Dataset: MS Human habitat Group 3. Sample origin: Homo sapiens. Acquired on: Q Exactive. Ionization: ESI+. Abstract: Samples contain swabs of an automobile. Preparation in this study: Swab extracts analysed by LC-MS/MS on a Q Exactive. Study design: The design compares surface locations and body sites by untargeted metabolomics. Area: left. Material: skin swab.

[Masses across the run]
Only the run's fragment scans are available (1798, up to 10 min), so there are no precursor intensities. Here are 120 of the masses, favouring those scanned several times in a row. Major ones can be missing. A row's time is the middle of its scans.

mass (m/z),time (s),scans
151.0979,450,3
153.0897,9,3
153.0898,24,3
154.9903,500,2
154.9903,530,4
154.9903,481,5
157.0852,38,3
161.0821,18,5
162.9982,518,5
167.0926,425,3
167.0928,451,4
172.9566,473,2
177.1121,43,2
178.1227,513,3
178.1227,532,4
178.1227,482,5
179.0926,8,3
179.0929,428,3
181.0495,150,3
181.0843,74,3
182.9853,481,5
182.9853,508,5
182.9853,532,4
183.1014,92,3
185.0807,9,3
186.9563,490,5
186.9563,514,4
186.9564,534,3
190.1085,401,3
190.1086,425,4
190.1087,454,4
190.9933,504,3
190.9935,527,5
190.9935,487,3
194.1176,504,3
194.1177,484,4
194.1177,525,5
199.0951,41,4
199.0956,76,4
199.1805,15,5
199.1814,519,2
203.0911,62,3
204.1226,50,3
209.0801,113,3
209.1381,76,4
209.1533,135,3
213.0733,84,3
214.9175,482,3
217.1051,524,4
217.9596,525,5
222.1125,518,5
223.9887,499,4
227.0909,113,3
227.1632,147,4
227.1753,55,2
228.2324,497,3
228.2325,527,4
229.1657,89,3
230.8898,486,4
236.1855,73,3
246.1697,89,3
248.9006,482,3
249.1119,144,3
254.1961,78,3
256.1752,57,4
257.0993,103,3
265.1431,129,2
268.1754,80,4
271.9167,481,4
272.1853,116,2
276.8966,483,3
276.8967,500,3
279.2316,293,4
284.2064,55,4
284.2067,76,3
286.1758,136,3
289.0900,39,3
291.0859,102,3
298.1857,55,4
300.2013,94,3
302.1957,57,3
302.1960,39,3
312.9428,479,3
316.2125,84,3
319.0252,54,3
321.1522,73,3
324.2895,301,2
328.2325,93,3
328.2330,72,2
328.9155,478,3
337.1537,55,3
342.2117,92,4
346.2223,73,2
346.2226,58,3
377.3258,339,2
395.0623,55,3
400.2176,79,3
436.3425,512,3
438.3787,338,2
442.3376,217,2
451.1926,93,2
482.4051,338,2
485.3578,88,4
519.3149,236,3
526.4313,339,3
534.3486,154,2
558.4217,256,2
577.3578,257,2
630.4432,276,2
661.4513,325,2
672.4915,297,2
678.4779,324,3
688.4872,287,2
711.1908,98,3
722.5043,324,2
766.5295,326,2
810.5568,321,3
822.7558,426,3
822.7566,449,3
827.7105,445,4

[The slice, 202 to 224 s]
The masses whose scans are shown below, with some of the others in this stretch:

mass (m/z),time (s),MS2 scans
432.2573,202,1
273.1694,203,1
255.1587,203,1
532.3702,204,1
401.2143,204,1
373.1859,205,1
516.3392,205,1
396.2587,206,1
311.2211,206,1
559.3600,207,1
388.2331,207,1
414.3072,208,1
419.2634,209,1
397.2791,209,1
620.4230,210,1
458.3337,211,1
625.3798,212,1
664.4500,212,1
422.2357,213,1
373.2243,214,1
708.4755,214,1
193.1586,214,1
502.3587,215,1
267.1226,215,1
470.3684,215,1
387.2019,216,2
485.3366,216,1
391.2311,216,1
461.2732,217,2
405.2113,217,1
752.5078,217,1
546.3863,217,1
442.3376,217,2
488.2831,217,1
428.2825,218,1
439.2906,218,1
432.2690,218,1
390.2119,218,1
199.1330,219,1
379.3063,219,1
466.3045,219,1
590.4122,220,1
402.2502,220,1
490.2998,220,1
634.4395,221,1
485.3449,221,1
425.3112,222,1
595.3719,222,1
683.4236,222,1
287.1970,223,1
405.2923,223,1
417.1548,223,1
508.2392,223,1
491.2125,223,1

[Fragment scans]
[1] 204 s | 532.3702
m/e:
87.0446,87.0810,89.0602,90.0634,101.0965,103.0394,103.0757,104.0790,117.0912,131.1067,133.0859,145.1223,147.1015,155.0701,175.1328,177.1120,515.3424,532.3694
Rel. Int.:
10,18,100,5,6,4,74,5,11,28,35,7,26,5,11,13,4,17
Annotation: Likely formula C24H50O11 ([M+NH4]+, ion C24H54NO11+). This scan alone may not settle the call. (p = 0.72).
Ranked candidates for C24H50O11 [M+NH4]+: CCCOCCOCCOCCOCCOCCOCCOCCOCCOCCOCCOC (25%); COCCOCCOCCOCCOCCOCCOCCOCCOCCOCCOC(C)C (20%); none of these (55%)
Annotated peaks: 532.3694 C24H54NO11+ (precursor); 515.3424 C24H51O11+ (NH3 lost); 175.1328 C9H19O3+; 155.0701 C8H11O3+; 147.1015 C7H15O3+; 145.1223 C8H17O2+; 131.1067 C7H15O2+; 117.0912 C6H13O2+; 103.0757 C5H11O2+; 103.0394 C4H7O3+; 101.0965 C6H13O+; 89.0602 C4H9O2+; 87.0810 C5H11O+; 87.0446 C4H7O2+

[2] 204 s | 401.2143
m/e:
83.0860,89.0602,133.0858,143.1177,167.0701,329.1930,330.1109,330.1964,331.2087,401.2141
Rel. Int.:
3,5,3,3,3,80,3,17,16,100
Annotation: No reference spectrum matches. Formula candidates: C24H33O3S+, score 0.33. Small ions: 89.0602 C4H9O2+.

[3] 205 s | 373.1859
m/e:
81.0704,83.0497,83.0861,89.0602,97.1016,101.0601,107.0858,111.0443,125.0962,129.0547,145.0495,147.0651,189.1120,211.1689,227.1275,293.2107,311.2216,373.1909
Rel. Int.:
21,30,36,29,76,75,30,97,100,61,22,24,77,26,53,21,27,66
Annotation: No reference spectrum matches. Formula: undetermined. Small ions: 129.0547 C6H9O3+, 125.0962 C8H13O+, 111.0443 C6H7O2+, 107.0858 C8H11+, 101.0601 C5H9O2+, 97.1016 C7H13+, 89.0602 C4H9O2+, 83.0861 C6H11+, 83.0497 C5H7O+, 81.0704 C6H9+.

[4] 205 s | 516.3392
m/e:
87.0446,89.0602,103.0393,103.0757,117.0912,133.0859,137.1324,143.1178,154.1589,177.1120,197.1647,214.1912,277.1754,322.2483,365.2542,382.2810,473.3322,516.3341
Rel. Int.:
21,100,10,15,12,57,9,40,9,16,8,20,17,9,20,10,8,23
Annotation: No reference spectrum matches. Formula candidates: C24H46N5O7+, score 0.62. Top candidate: [M+H]+ of C24H45N5O7. Under C24H46N5O7+: assigned product ions: 214.1912 C11H24N3O+, 197.1647 C11H21N2O+, 154.1589 C10H20N+, 143.1178 C7H15N2O+, 137.1324 C10H17+, 117.0912 C6H13O2+, 103.0757 C5H11O2+, 103.0393 C4H7O3+, 87.0446 C4H7O2+.

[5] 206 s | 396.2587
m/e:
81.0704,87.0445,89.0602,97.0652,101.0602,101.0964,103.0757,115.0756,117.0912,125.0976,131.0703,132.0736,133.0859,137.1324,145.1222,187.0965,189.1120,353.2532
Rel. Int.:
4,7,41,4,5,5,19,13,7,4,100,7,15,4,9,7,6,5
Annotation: Ion formula probably C18H38NO8+. This ion alone may not settle the call. (p = 0.78).
Annotated peaks: 353.2532 C17H37O7+ (HNCO lost); 189.1120 C9H17O4+; 187.0965 C9H15O4+; 145.1222 C8H17O2+; 137.1324 C10H17+; 131.0703 C6H11O3+; 117.0912 C6H13O2+; 115.0756 C6H11O2+; 103.0757 C5H11O2+; 101.0964 C6H13O+; 101.0602 C5H9O2+; 97.0652 C6H9O+; 89.0602 C4H9O2+; 87.0445 C4H7O2+; 81.0704 C6H9+

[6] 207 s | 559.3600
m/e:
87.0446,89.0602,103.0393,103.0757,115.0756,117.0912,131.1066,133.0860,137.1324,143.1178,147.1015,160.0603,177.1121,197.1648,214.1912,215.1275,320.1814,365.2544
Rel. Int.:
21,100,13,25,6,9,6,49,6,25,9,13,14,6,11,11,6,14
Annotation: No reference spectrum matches. Formula: undetermined. Small ions: 147.1015 C7H15O3+, 137.1324 C10H17+, 131.1066 C7H15O2+, 117.0912 C6H13O2+, 115.0756 C6H11O2+, 103.0757 C5H11O2+, 103.0393 C4H7O3+, 89.0602 C4H9O2+, 87.0446 C4H7O2+.

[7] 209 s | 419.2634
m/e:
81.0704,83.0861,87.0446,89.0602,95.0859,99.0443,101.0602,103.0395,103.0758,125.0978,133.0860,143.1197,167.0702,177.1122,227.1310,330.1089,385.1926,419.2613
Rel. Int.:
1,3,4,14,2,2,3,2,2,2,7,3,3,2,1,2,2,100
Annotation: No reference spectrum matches. Formula candidates: C21H39O8+, score 0.68. Top candidate: [M+H]+ of C21H38O8. Under C21H39O8+: fragment formulas: 167.0702 C9H11O3+, 103.0758 C5H11O2+, 103.0395 C4H7O3+, 101.0602 C5H9O2+, 99.0443 C5H7O2+, 95.0859 C7H11+, 89.0602 C4H9O2+, 87.0446 C4H7O2+, 83.0861 C6H11+, 81.0704 C6H9+.

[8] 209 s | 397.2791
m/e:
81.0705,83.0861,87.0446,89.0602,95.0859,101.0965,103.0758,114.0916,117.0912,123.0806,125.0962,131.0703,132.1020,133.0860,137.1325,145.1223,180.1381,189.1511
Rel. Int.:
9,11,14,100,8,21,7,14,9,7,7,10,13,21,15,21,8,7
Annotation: Likely formula C19H40O8 ([M+H]+, ion C19H41O8+). (p = 0.75).
Ranked candidates for C19H40O8 [M+H]+: CCCCCOCCOCCOCCOCCOCCOCCOCCO (20%); COC(CCCCCCCCCOCCOCCOCCOCCO)OO (5%); none of these (75%)
Annotated peaks: 145.1223 C8H17O2+; 137.1325 C10H17+; 131.0703 C6H11O3+; 125.0962 C8H13O+; 123.0806 C8H11O+; 117.0912 C6H13O2+; 103.0758 C5H11O2+; 101.0965 C6H13O+; 95.0859 C7H11+; 89.0602 C4H9O2+; 87.0446 C4H7O2+; 83.0861 C6H11+; 81.0705 C6H9+

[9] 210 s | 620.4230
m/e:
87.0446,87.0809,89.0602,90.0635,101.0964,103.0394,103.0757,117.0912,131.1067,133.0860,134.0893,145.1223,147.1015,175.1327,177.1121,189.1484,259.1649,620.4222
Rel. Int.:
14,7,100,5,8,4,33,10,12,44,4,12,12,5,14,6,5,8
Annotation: Likely formula C28H58O13 ([M+NH4]+, ion C28H62NO13+). (p = 0.86). Likely class: Organooxygen compounds. This scan alone may not settle the call.
Annotated peaks: 620.4222 C28H62NO13+ (precursor); 189.1484 C10H21O3+; 175.1327 C9H19O3+; 147.1015 C7H15O3+; 145.1223 C8H17O2+; 131.1067 C7H15O2+; 117.0912 C6H13O2+; 103.0757 C5H11O2+; 103.0394 C4H7O3+; 101.0964 C6H13O+; 89.0602 C4H9O2+; 87.0809 C5H11O+; 87.0446 C4H7O2+

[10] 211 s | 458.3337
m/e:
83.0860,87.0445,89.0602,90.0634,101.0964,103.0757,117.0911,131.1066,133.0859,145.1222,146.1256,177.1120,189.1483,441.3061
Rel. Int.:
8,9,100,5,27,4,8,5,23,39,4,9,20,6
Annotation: Ion formula probably C21H48NO9+. (p = 0.68).
Annotated peaks: 441.3061 C21H45O9+ (NH3 lost); 189.1483 C10H21O3+; 145.1222 C8H17O2+; 131.1066 C7H15O2+; 117.0911 C6H13O2+; 103.0757 C5H11O2+; 101.0964 C6H13O+; 89.0602 C4H9O2+; 87.0445 C4H7O2+; 83.0860 C6H11+

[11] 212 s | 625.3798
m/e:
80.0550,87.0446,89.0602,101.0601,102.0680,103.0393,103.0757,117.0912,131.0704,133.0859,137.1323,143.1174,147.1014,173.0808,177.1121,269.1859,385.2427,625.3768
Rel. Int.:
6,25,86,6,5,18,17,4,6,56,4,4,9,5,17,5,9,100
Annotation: Appears at about the same time as scan 9, and the two masses fit one molecule, C28H58O13, as [M+NH4]+ there and [M+Na]+ here. Without that clue: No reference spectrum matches. Formula candidates: C30H57O13+, score 0.75; C31H53N4O9+, score 0.18. Top candidate: [M+H]+ of C30H56O13. Under C30H57O13+: fragment formulas: 385.2427 C17H37O9+, 173.0808 C8H13O4+, 147.1014 C7H15O3+, 137.1323 C10H17+, 131.0704 C6H11O3+, 117.0912 C6H13O2+, 103.0757 C5H11O2+, 103.0393 C4H7O3+, 101.0601 C5H9O2+, 89.0602 C4H9O2+, 87.0446 C4H7O2+.

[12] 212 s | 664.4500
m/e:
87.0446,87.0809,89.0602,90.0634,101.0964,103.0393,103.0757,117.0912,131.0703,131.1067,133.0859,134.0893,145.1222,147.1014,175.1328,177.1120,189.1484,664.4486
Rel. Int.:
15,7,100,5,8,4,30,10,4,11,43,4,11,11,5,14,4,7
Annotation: Likely formula C30H62O14 ([M+NH4]+, ion C30H66NO14+). This scan alone may not settle the call. (p = 0.77).
Annotated peaks: 664.4486 C30H66NO14+ (precursor); 189.1484 C10H21O3+; 175.1328 C9H19O3+; 147.1014 C7H15O3+; 145.1222 C8H17O2+; 131.1067 C7H15O2+; 117.0912 C6H13O2+; 103.0757 C5H11O2+; 103.0393 C4H7O3+; 101.0964 C6H13O+; 89.0602 C4H9O2+; 87.0809 C5H11O+; 87.0446 C4H7O2+

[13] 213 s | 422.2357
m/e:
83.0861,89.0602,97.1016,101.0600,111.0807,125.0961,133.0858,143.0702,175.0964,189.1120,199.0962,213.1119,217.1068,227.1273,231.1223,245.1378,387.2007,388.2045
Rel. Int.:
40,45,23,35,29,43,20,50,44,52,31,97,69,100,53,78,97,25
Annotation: Ion formula probably C19H36NO9+.
Annotated peaks: 231.1223 C11H19O5+; 227.1273 C12H19O4+; 217.1068 C10H17O5+; 213.1119 C11H17O4+; 199.0962 C10H15O4+; 189.1120 C9H17O4+; 175.0964 C8H15O4+; 143.0702 C7H11O3+; 125.0961 C8H13O+; 111.0807 C7H11O+; 101.0600 C5H9O2+; 97.1016 C7H13+; 89.0602 C4H9O2+; 83.0861 C6H11+

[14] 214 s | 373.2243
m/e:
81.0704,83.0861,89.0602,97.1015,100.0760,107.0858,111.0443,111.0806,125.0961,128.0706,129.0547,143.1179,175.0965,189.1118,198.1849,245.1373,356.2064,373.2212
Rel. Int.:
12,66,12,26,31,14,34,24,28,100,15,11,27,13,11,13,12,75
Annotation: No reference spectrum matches. Formula: undetermined. Small ions: 143.1179 C7H15N2O+, 129.0547 C6H9O3+, 128.0706 C6H10NO2+, 125.0961 C8H13O+, 111.0806 C7H11O+, 111.0443 C6H7O2+, 107.0858 C8H11+, 100.0760 C5H10NO+, 97.1015 C7H13+, 89.0602 C4H9O2+, 83.0861 C6H11+, 81.0704 C6H9+.

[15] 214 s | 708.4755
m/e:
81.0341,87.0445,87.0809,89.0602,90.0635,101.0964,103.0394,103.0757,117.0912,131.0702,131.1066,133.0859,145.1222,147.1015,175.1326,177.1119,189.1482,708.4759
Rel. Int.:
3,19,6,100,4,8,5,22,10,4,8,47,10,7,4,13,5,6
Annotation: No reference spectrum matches. Formula: undetermined. Small ions: 147.1015 C7H15O3+, 131.1066 C7H15O2+, 117.0912 C6H13O2+, 103.0757 C5H11O2+, 101.0964 C6H13O+, 89.0602 C4H9O2+, 87.0809 C5H11O+, 87.0445 C4H7O2+.

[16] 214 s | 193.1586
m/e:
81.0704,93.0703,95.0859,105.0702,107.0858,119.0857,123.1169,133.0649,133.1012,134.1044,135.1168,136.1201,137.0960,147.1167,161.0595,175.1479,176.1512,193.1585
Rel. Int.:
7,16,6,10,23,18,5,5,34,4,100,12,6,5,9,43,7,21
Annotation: Likely formula C13H20O ([M+H]+, ion C13H21O+). (p = 0.80).
Ranked candidates for C13H20O [M+H]+: Ionone, CC(=O)C=CC1C(C)=CCCC1(C)C (10%); 1-(3-methyl-6-prop-1-en-2-ylcyclohex-2-en-1-yl)propan-2-one, C=C(C)C1CCC(C)=CC1CC(C)=O (5%); pseudoionone, CC(=O)C=CC=C(C)CCC=C(C)C (4%); none of these (81%)
Annotated peaks: 193.1585 C13H21O+ (precursor); 175.1479 C13H19+ (H2O lost); 147.1167 C11H15+ (C2H6O lost); 137.0960 C9H13O+ (C4H8 lost); 135.1168 C10H15+ (C3H6O lost); 123.1169 C9H15+ (C4H6O lost); 119.0857 C9H11+ (C4H10O lost); 107.0858 C8H11+ (C5H10O lost); 105.0702 C8H9+ (C5H12O lost); 95.0859 C7H11+ (C6H10O lost); 93.0703 C7H9+; 81.0704 C6H9+

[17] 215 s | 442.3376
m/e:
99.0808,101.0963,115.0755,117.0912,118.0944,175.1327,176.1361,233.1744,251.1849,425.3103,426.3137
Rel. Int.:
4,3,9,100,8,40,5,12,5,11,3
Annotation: Likely PPG (7), CC(O)COC(C)COC(C)COC(C)COC(C)COC(C)COC(C)CO (C21H44O8, [M+NH4]+). (p = 0.76). Likely class: Organooxygen compounds.
Ranked candidates for C21H44O8 [M+NH4]+: PPG (7), CC(O)COC(C)COC(C)COC(C)COC(C)COC(C)COC(C)CO (76%); CC(O)COCC(C)OCC(C)OCC(C)OCC(C)OCC(C)OCC(C)O (4%); none of these (20%)
Annotated peaks: 425.3103 C21H45O8+ (NH3 lost); 233.1744 C12H25O4+; 175.1327 C9H19O3+; 117.0912 C6H13O2+; 115.0755 C6H11O2+; 99.0808 C6H11O+

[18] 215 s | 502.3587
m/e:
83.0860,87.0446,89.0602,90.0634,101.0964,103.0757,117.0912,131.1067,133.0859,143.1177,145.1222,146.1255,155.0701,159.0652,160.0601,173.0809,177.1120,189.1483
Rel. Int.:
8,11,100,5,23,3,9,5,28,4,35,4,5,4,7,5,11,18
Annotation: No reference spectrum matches. Formula: undetermined. Small ions: 131.1067 C7H15O2+, 117.0912 C6H13O2+, 101.0964 C6H13O+, 89.0602 C4H9O2+, 87.0446 C4H7O2+, 83.0860 C6H11+.

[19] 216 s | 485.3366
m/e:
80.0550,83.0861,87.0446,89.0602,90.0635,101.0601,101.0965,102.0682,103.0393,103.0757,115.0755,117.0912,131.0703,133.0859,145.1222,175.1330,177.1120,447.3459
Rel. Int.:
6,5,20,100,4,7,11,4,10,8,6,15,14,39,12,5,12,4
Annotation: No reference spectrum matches. Formula: undetermined. Small ions: 145.1222 C8H17O2+, 131.0703 C6H11O3+, 117.0912 C6H13O2+, 115.0755 C6H11O2+, 103.0757 C5H11O2+, 103.0393 C4H7O3+, 101.0965 C6H13O+, 101.0601 C5H9O2+, 89.0602 C4H9O2+, 87.0446 C4H7O2+, 83.0861 C6H11+.

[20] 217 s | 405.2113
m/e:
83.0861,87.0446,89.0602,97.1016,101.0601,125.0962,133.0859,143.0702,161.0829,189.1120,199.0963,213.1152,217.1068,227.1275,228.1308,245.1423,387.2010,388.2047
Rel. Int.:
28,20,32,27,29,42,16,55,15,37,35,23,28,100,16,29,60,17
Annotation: Ion formula probably C19H33O9+.
Annotated peaks: 387.2010 C19H31O8+ (H2O lost); 227.1275 C12H19O4+; 217.1068 C10H17O5+; 199.0963 C10H15O4+; 189.1120 C9H17O4+; 143.0702 C7H11O3+; 125.0962 C8H13O+; 101.0601 C5H9O2+; 97.1016 C7H13+; 89.0602 C4H9O2+; 87.0446 C4H7O2+; 83.0861 C6H11+

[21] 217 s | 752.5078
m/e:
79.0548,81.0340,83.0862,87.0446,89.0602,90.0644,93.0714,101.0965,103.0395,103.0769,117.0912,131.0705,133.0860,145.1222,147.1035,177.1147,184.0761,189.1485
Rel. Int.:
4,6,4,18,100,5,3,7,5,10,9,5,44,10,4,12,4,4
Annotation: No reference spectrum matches. Formula: undetermined. Small ions: 131.0705 C6H11O3+, 117.0912 C6H13O2+, 101.0965 C6H13O+, 89.0602 C4H9O2+, 87.0446 C4H7O2+, 81.0340 C5H5O+.

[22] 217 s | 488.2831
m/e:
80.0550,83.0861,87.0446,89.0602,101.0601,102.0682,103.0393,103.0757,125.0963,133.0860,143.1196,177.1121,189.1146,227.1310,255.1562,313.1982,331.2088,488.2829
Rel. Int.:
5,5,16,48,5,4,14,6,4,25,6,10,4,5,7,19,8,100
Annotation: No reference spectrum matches. Formula: undetermined. Small ions: 125.0963 C8H13O+, 103.0757 C5H11O2+, 103.0393 C4H7O3+, 101.0601 C5H9O2+, 89.0602 C4H9O2+, 87.0446 C4H7O2+, 83.0861 C6H11+.

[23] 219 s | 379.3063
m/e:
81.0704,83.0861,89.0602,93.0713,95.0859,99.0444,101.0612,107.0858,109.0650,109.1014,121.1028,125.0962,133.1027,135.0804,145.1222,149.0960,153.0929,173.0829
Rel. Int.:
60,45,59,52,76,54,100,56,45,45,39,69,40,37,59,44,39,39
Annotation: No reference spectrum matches. Formula: undetermined. Small ions: 173.0829 C9H9N4+, 149.0960 C10H13O+, 145.1222 C8H17O2+, 135.0804 C9H11O+, 125.0962 C8H13O+, 109.1014 C8H13+, 109.0650 C7H9O+, 107.0858 C8H11+, 99.0444 C5H7O2+, 95.0859 C7H11+, 89.0602 C4H9O2+, 83.0861 C6H11+, 81.0704 C6H9+.

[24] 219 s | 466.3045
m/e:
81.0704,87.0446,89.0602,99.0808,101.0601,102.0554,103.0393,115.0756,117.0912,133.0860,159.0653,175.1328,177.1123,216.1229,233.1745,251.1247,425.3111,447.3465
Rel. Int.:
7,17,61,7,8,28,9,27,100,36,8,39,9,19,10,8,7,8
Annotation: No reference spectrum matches. Formula: undetermined. Small ions: 117.0912 C6H13O2+, 115.0756 C6H11O2+, 103.0393 C4H7O3+, 102.0554 C4H8NO2+, 101.0601 C5H9O2+, 99.0808 C6H11O+, 89.0602 C4H9O2+, 87.0446 C4H7O2+, 81.0704 C6H9+.

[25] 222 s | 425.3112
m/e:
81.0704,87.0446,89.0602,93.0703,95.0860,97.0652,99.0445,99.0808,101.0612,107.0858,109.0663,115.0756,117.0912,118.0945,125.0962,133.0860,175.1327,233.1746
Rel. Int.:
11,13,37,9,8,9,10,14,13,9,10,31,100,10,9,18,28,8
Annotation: Elutes with scan 17, and the two masses fit one molecule, C21H44O8, as [M+NH4]+ there and [M+H]+ here. [M+H]+ of C21H44O8; probably PPG (7), CC(O)COC(C)COC(C)COC(C)COC(C)COC(C)COC(C)CO or a near isomer. (p = 0.76). Likely class: Organooxygen compounds.
Ranked candidates for C21H44O8 [M+H]+: PPG (7), CC(O)COC(C)COC(C)COC(C)COC(C)COC(C)COC(C)CO (33%); OCCCOCCCOCCCOCCCOCCCOCCCOCCCO (5%); CC(O)COCC(C)OCC(C)OCC(C)OCC(C)OCC(C)OCC(C)O (4%); none of these (58%)
Annotated peaks: 233.1746 C12H25O4+; 175.1327 C9H19O3+; 125.0962 C8H13O+; 117.0912 C6H13O2+; 115.0756 C6H11O2+; 107.0858 C8H11+; 99.0808 C6H11O+; 99.0445 C5H7O2+; 97.0652 C6H9O+; 95.0860 C7H11+; 93.0703 C7H9+; 89.0602 C4H9O2+; 87.0446 C4H7O2+; 81.0704 C6H9+

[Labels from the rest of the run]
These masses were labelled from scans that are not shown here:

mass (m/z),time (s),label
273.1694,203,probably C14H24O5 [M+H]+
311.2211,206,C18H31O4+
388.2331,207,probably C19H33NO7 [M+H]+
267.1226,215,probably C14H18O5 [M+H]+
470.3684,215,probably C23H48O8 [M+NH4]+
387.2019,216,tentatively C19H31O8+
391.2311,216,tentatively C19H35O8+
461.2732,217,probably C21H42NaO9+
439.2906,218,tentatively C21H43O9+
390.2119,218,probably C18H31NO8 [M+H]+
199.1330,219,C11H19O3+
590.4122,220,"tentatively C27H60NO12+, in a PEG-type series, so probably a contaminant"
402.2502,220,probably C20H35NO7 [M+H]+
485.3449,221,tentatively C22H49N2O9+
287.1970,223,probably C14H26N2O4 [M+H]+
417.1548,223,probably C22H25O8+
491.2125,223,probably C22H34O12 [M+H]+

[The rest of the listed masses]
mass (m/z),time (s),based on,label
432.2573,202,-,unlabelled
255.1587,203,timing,probably [M+H-H2O]+ of the molecule that gives 273.1694 (C14H24O5)
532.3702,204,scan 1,"probably C24H50O11 [M+NH4]+, in a PEG-type series, so probably a contaminant"
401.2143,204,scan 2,unlabelled
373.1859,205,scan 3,unlabelled
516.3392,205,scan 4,unlabelled
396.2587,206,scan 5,tentatively C18H38NO8+
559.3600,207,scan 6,unlabelled
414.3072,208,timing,probably [M+NH4]+ of the molecule that gives 397.2791 (C19H40O8)
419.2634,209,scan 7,unlabelled
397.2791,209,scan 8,probably C19H40O8 [M+H]+
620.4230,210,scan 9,"probably C28H58O13 [M+NH4]+, in a PEG-type series, so probably a contaminant"
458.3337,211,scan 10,"tentatively C21H48NO9+, in a PEG-type series, so probably a contaminant"
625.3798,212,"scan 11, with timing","probably [M+Na]+ of the molecule that gives 620.4230 (C28H58O13), in a PEG-type series, so probably a contaminant"
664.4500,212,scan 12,"probably C30H62O14 [M+NH4]+, in a PEG-type series, so probably a contaminant"
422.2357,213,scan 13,tentatively C19H36NO9+
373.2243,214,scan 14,unlabelled
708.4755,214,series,"probably a PEG-type polymer or detergent, in a series 44.026 Da apart in neutral mass"
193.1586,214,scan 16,probably C13H20O [M+H]+
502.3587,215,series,"probably a PEG-type polymer or detergent, in a series 44.026 Da apart in neutral mass"
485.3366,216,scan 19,unlabelled
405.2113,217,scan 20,tentatively C19H33O9+
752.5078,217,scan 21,unlabelled
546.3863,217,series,"probably a PEG-type polymer or detergent, in a series 44.026 Da apart in neutral mass"
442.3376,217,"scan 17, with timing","probably [M+NH4]+ of the molecule that gives 425.3112 (likely PPG (7) or an isomer), usually a lab contaminant"
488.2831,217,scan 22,unlabelled
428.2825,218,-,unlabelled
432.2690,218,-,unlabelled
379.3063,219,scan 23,unlabelled
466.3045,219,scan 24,unlabelled
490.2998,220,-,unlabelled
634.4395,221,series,"probably a PEG-type polymer or detergent, in a series 44.026 Da apart in neutral mass"
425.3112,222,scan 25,"likely PPG (7) or an isomer, C21H44O8 [M+H]+, usually a lab contaminant"
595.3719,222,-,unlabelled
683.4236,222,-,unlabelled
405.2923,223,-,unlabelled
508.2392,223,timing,probably [M+NH4]+ of the molecule that gives 491.2125 (C22H34O12)

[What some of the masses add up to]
- At 203 s, 2 masses probably come from one molecule, C14H24O5: 273.1694 [M+H]+ and 255.1587 [M+H-H2O]+.
- At 209 s, 2 masses probably come from one molecule, C19H40O8: 397.2791 [M+H]+ and 414.3072 [M+NH4]+.
- At 210 s, 2 masses probably come from one molecule, C28H58O13, in a PEG-type series, so probably a contaminant: 620.4230 [M+NH4]+ and 625.3798 [M+Na]+.
- At 222 s, 2 masses probably come from one molecule, likely PPG (7) or an isomer (C21H44O8), usually a lab contaminant: 425.3112 [M+H]+ and 442.3376 [M+NH4]+.
- At 223 s, 2 masses probably come from one molecule, C22H34O12: 491.2125 [M+H]+ and 508.2392 [M+NH4]+.